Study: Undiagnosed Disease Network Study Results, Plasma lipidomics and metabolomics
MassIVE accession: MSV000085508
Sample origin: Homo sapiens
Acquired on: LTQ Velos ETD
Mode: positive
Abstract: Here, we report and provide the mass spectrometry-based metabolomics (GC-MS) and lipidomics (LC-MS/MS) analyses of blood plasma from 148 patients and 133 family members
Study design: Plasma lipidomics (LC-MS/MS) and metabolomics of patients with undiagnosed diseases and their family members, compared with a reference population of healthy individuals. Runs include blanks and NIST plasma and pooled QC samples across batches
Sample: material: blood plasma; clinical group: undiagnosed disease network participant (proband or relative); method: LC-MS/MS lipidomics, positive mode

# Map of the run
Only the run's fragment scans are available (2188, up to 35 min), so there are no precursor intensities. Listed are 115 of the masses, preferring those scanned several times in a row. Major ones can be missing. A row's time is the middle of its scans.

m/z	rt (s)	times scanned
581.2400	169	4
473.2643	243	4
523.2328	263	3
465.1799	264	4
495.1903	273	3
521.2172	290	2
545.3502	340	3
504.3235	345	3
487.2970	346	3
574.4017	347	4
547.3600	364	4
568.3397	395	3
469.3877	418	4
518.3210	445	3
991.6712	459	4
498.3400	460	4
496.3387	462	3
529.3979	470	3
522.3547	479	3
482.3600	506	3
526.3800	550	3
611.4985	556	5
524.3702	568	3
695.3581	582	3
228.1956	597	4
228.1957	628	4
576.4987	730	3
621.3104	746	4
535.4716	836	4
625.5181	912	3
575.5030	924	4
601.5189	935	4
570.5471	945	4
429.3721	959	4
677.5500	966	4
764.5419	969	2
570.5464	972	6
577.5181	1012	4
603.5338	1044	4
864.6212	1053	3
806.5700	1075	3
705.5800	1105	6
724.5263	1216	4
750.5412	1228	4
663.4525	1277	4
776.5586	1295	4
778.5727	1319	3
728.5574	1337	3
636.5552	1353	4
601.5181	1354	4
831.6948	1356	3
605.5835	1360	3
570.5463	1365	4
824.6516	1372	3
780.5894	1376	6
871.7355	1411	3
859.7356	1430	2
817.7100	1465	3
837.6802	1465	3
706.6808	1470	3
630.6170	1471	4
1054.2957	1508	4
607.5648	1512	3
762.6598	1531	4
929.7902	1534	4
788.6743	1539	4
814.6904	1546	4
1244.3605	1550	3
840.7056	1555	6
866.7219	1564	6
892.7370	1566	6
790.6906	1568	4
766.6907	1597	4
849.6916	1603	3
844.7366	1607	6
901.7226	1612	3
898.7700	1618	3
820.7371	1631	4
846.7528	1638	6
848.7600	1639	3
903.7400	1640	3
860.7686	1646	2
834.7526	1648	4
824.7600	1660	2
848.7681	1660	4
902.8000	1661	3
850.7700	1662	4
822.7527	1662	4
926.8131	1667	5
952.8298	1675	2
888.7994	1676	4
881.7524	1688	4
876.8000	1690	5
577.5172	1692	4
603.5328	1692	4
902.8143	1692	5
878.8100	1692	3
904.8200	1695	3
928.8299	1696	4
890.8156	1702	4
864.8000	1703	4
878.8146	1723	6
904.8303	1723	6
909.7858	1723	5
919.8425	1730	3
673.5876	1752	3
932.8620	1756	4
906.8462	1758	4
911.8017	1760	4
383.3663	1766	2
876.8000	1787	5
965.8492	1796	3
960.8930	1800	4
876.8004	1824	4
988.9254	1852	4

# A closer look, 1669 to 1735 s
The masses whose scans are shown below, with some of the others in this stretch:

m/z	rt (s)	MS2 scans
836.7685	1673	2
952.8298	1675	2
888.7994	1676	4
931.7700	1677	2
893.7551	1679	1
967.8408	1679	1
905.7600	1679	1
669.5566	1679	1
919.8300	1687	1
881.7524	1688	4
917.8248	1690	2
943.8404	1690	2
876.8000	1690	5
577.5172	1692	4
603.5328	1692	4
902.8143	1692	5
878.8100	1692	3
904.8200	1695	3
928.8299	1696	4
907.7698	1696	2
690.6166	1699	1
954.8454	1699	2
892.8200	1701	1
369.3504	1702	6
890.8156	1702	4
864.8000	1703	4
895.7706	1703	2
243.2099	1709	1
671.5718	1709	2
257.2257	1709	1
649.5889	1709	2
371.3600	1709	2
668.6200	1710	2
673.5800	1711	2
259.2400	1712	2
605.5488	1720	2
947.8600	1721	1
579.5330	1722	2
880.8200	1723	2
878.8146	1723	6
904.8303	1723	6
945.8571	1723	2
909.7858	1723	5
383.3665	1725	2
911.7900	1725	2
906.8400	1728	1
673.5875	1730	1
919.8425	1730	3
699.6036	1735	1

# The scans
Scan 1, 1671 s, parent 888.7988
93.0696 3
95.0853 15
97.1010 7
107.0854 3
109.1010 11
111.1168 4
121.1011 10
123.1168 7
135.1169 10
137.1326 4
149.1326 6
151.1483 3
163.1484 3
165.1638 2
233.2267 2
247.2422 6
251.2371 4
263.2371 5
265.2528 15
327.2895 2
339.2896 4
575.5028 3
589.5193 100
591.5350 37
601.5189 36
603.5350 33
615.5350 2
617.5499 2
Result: Lipid: TG 53:3 (C56H102O6, [M+NH4]+).
Peaks:
95.0853 C7H11+
97.1010 C7H13+
109.1010 C8H13+
111.1168 C8H15+
121.1011 C9H13+
123.1168 C9H15+
135.1169 C10H15+
149.1326 C11H17+
247.2422 C18H31+
251.2371 C17H31O+
263.2371 C18H31O+
265.2528 C18H33O+
339.2896 C21H39O3+
589.5193 C38H69O4+
591.5350 C38H71O4+
601.5189 C39H69O4+
603.5350 C39H71O4+

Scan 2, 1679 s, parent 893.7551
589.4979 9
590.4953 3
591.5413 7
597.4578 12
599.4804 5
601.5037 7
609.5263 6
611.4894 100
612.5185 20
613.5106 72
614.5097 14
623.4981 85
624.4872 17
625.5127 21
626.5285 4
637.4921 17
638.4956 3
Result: Comes out with scan 1, and together they fit one molecule, C56H102O6, as [M+NH4]+ there and [M+Na]+ here. The ion is then C56H102NaO6+.

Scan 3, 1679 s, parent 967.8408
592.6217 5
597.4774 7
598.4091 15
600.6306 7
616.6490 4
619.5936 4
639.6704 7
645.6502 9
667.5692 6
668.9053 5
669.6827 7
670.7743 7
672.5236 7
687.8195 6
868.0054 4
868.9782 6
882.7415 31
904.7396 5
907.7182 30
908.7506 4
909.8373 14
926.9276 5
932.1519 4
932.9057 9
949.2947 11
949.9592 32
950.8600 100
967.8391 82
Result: Best ion formula, uncertain: C61H111N2O6+. This ion alone may not settle the call.

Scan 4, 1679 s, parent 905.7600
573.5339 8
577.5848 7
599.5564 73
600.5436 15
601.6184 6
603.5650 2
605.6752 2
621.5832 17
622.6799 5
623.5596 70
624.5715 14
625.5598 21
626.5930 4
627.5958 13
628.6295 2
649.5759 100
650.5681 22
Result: Best ion formula, uncertain: C59H101O6+.
Peaks:
599.5564 C44H71+
621.5832 C40H77O4+
623.5596 C39H75O5+
649.5759 C41H77O5+

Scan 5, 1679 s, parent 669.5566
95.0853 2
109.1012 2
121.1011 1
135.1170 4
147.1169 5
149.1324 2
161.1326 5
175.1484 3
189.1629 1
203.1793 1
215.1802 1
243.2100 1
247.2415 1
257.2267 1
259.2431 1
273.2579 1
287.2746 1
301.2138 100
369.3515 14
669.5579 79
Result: A weak lead: CE 18:3, C45H74O2, [M+Na]+. (p = 0.55).
Peaks:
147.1169 C11H15+
161.1326 C12H17+
301.2138 C18H30NaO2+
369.3515 C27H45+
669.5579 C45H74NaO2+ precursor

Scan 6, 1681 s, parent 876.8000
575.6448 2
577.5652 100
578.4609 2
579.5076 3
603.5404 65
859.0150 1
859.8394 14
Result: Ion formula C55H106NO6+; adduct and structure open. A better scan would help confirm this.

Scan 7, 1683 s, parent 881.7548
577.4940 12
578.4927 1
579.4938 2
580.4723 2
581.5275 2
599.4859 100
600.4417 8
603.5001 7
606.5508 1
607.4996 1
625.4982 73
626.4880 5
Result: Ion formula C57H101O6+; adduct and structure open. A better scan would help confirm this.

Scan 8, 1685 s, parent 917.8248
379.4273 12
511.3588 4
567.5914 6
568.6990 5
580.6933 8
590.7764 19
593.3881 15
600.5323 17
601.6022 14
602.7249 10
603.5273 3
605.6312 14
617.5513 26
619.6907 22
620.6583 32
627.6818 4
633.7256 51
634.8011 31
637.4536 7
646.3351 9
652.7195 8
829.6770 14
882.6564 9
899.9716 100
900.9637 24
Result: Best ion formula, uncertain: C57H109N2O6+. A better scan would help confirm this.

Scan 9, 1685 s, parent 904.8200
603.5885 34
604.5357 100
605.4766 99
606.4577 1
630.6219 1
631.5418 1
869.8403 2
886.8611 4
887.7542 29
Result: Best ion formula, uncertain: C57H108NO6+. The selected precursor is its M+2 isotope peak.

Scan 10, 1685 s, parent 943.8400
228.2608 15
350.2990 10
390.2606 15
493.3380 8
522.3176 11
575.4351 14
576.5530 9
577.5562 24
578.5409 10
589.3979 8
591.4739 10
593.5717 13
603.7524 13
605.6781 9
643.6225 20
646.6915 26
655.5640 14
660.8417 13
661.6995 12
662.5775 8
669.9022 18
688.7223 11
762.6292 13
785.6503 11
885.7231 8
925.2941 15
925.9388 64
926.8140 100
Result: Best ion formula, uncertain: C59H111N2O6+. This ion alone may not settle the call.

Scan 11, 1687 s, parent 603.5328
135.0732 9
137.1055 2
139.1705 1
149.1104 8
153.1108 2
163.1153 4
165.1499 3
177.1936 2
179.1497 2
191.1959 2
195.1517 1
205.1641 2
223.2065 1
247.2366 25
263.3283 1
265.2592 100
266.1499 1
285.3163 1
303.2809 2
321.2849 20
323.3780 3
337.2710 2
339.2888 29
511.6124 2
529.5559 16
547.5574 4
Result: Ion formula C39H71O4+; adduct and structure open. Much of the strong signal is not assigned to this ion.

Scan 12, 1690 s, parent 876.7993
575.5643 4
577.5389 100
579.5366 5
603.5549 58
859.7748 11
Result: Ion formula C55H106NO6+; adduct and structure open. A better scan would help confirm this.

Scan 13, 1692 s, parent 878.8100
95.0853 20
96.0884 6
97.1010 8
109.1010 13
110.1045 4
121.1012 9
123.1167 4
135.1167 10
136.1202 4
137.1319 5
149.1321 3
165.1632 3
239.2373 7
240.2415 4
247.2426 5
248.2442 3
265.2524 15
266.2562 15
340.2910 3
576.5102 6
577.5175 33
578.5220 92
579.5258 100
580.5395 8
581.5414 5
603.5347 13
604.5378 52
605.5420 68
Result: Fragments with one fitting formula: 135.1167 C10H15+, 121.1012 C9H13+, 109.1010 C8H13+, 97.1010 C7H13+, 95.0853 C7H11+.

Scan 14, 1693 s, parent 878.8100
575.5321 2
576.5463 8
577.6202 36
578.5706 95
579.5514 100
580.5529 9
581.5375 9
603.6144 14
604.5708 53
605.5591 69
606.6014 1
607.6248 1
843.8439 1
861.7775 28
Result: Best ion formula, uncertain: C55H106NO6+. The selected precursor is its M+2 isotope peak.

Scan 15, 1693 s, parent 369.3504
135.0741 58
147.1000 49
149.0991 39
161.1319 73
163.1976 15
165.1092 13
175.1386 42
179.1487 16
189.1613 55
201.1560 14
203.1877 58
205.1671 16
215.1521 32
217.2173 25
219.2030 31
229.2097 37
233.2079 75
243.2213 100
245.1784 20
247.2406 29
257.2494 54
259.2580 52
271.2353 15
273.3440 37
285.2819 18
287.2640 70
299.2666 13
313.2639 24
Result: Best ion formula, uncertain: C27H45+. A better scan would help confirm this. Much of the strong signal is not assigned to this ion.

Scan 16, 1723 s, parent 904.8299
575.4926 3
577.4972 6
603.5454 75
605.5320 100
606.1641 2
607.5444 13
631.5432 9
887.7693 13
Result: Best ion formula, uncertain: C57H110NO6+. A better scan would help confirm this.

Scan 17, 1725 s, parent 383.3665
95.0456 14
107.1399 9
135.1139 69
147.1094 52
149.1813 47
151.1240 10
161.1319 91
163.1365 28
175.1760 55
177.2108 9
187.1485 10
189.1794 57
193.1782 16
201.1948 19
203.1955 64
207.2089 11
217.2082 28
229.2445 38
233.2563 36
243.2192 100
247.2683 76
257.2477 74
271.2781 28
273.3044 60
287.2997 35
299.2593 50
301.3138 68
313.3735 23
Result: Ion formula C28H47+; adduct and structure open. A better scan would help confirm this. Much of the strong signal is not assigned to this ion.

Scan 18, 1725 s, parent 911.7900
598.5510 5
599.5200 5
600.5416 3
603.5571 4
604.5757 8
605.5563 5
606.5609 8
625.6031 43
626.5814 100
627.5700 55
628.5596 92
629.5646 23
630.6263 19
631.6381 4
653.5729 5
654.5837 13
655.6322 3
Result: Best ion formula, uncertain: C57H106NaO6+. The selected precursor is its M+2 isotope peak.

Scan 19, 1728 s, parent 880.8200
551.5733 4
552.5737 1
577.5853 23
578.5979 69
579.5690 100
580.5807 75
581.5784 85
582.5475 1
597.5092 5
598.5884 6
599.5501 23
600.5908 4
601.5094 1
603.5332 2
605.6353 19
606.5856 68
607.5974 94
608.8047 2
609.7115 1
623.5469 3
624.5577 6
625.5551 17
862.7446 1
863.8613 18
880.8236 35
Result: Best ion formula, uncertain: C55H108NO6+. The selected precursor is its M+2 isotope peak.

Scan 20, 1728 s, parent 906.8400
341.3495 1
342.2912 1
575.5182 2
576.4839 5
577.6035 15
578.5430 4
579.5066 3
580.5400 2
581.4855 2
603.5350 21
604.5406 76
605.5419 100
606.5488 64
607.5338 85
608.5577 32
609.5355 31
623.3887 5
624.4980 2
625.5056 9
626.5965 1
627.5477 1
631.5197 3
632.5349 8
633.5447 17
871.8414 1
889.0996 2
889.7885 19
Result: Best ion formula, uncertain: C57H110NO6+. The selected precursor is its M+2 isotope peak.

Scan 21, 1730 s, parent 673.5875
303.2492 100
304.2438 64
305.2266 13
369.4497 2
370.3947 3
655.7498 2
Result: Ion formula C45H78NaO2+; adduct and structure open. A better scan would help confirm this.

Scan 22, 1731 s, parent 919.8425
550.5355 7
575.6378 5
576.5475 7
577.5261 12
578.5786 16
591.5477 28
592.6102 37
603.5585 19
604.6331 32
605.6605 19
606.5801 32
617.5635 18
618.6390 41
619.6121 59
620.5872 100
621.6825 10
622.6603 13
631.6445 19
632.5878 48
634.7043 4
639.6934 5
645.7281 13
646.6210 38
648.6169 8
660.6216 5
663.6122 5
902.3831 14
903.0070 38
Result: Best ion formula, uncertain: C57H111N2O6+. This ion alone may not settle the call. (p = 0.76).
Peaks:
591.5477 C37H71N2O3+
603.5585 C39H73NO3+•
605.6605 C42H85O+
606.5801 C39H76NO3+
617.5635 C39H73N2O3+
619.6121 C40H79N2O2+
645.7281 C46H93+

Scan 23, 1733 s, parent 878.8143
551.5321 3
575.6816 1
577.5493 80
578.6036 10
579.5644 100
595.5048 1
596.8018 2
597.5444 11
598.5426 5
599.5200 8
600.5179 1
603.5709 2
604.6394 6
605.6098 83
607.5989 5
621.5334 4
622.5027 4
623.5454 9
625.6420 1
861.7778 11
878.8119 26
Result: Best ion formula, uncertain: C55H108NO6+. Much of the strong signal is not assigned to this ion.

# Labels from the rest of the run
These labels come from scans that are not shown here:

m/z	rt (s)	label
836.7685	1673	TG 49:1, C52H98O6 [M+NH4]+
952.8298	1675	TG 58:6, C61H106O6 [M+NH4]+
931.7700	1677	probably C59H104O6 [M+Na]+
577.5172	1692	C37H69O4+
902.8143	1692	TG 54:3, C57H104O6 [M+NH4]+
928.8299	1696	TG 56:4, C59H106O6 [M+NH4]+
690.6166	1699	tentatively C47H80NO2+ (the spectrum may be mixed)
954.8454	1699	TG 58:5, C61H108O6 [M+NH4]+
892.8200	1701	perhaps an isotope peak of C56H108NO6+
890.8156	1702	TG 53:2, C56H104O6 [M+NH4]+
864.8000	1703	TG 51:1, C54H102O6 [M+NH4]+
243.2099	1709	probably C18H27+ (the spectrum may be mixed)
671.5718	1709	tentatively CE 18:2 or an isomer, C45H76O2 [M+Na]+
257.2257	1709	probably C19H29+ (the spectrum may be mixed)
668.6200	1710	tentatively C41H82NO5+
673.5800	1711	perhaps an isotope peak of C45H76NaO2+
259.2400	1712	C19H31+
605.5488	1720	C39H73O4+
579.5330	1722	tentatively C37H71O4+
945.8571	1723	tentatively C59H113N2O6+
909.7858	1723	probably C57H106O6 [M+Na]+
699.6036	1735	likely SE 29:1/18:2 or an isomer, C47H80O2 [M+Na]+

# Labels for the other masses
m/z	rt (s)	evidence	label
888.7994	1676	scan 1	TG 53:3, C56H102O6 [M+NH4]+
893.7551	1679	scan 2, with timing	probably [M+Na]+ of the molecule that gives 888.7994 (TG 53:3)
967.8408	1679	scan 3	tentatively C61H111N2O6+
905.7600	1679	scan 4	tentatively C59H101O6+
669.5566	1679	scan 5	tentatively CE 18:3, C45H74O2 [M+Na]+
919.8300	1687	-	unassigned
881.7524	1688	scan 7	probably C57H101O6+
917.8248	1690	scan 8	tentatively C57H109N2O6+
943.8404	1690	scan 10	tentatively C59H111N2O6+
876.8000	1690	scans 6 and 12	probably C55H106NO6+
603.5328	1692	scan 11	probably C39H71O4+ (the spectrum may be mixed)
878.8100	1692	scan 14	perhaps an isotope peak of C55H106NO6+
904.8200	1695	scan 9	perhaps an isotope peak of C57H108NO6+
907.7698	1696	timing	probably [M+Na]+ of the molecule that gives 902.8143 (TG 54:3)
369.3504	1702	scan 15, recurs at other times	tentatively C27H45+ (the spectrum may be mixed) (perhaps background, or a peak's tail)
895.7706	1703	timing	probably [M+Na]+ of the molecule that gives 890.8156 (TG 53:2)
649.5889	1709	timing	probably [M+H]+ of the molecule that gives 671.5718 (tentatively CE 18:2 or an isomer)
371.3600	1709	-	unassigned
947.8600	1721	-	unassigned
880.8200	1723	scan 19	perhaps an isotope peak of C55H108NO6+
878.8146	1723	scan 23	tentatively C55H108NO6+ (the spectrum may be mixed)
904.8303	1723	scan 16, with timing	probably [M+NH4]+ of the molecule that gives 909.7858 (C57H106O6)
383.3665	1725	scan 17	probably C28H47+ (the spectrum may be mixed)
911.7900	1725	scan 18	perhaps an isotope peak of C57H106NaO6+
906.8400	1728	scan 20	perhaps an isotope peak of C57H110NO6+
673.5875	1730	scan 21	probably C45H78NaO2+
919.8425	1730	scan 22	tentatively C57H111N2O6+

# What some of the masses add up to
- At 1676 s, 2 masses probably come from one molecule, TG 53:3 (C56H102O6): 888.7994 [M+NH4]+ and 893.7551 [M+Na]+.
- At 1692 s, 2 masses probably come from one molecule, TG 54:3 (C57H104O6): 902.8143 [M+NH4]+ and 907.7698 [M+Na]+.
- At 1702 s, 2 masses probably come from one molecule, TG 53:2 (C56H104O6): 890.8156 [M+NH4]+ and 895.7706 [M+Na]+.
- At 1709 s, 2 masses probably come from one molecule, tentatively CE 18:2 or an isomer (C45H76O2): 671.5718 [M+Na]+ and 649.5889 [M+H]+.
- At 1723 s, 2 masses probably come from one molecule, C57H106O6: 909.7858 [M+Na]+ and 904.8303 [M+NH4]+.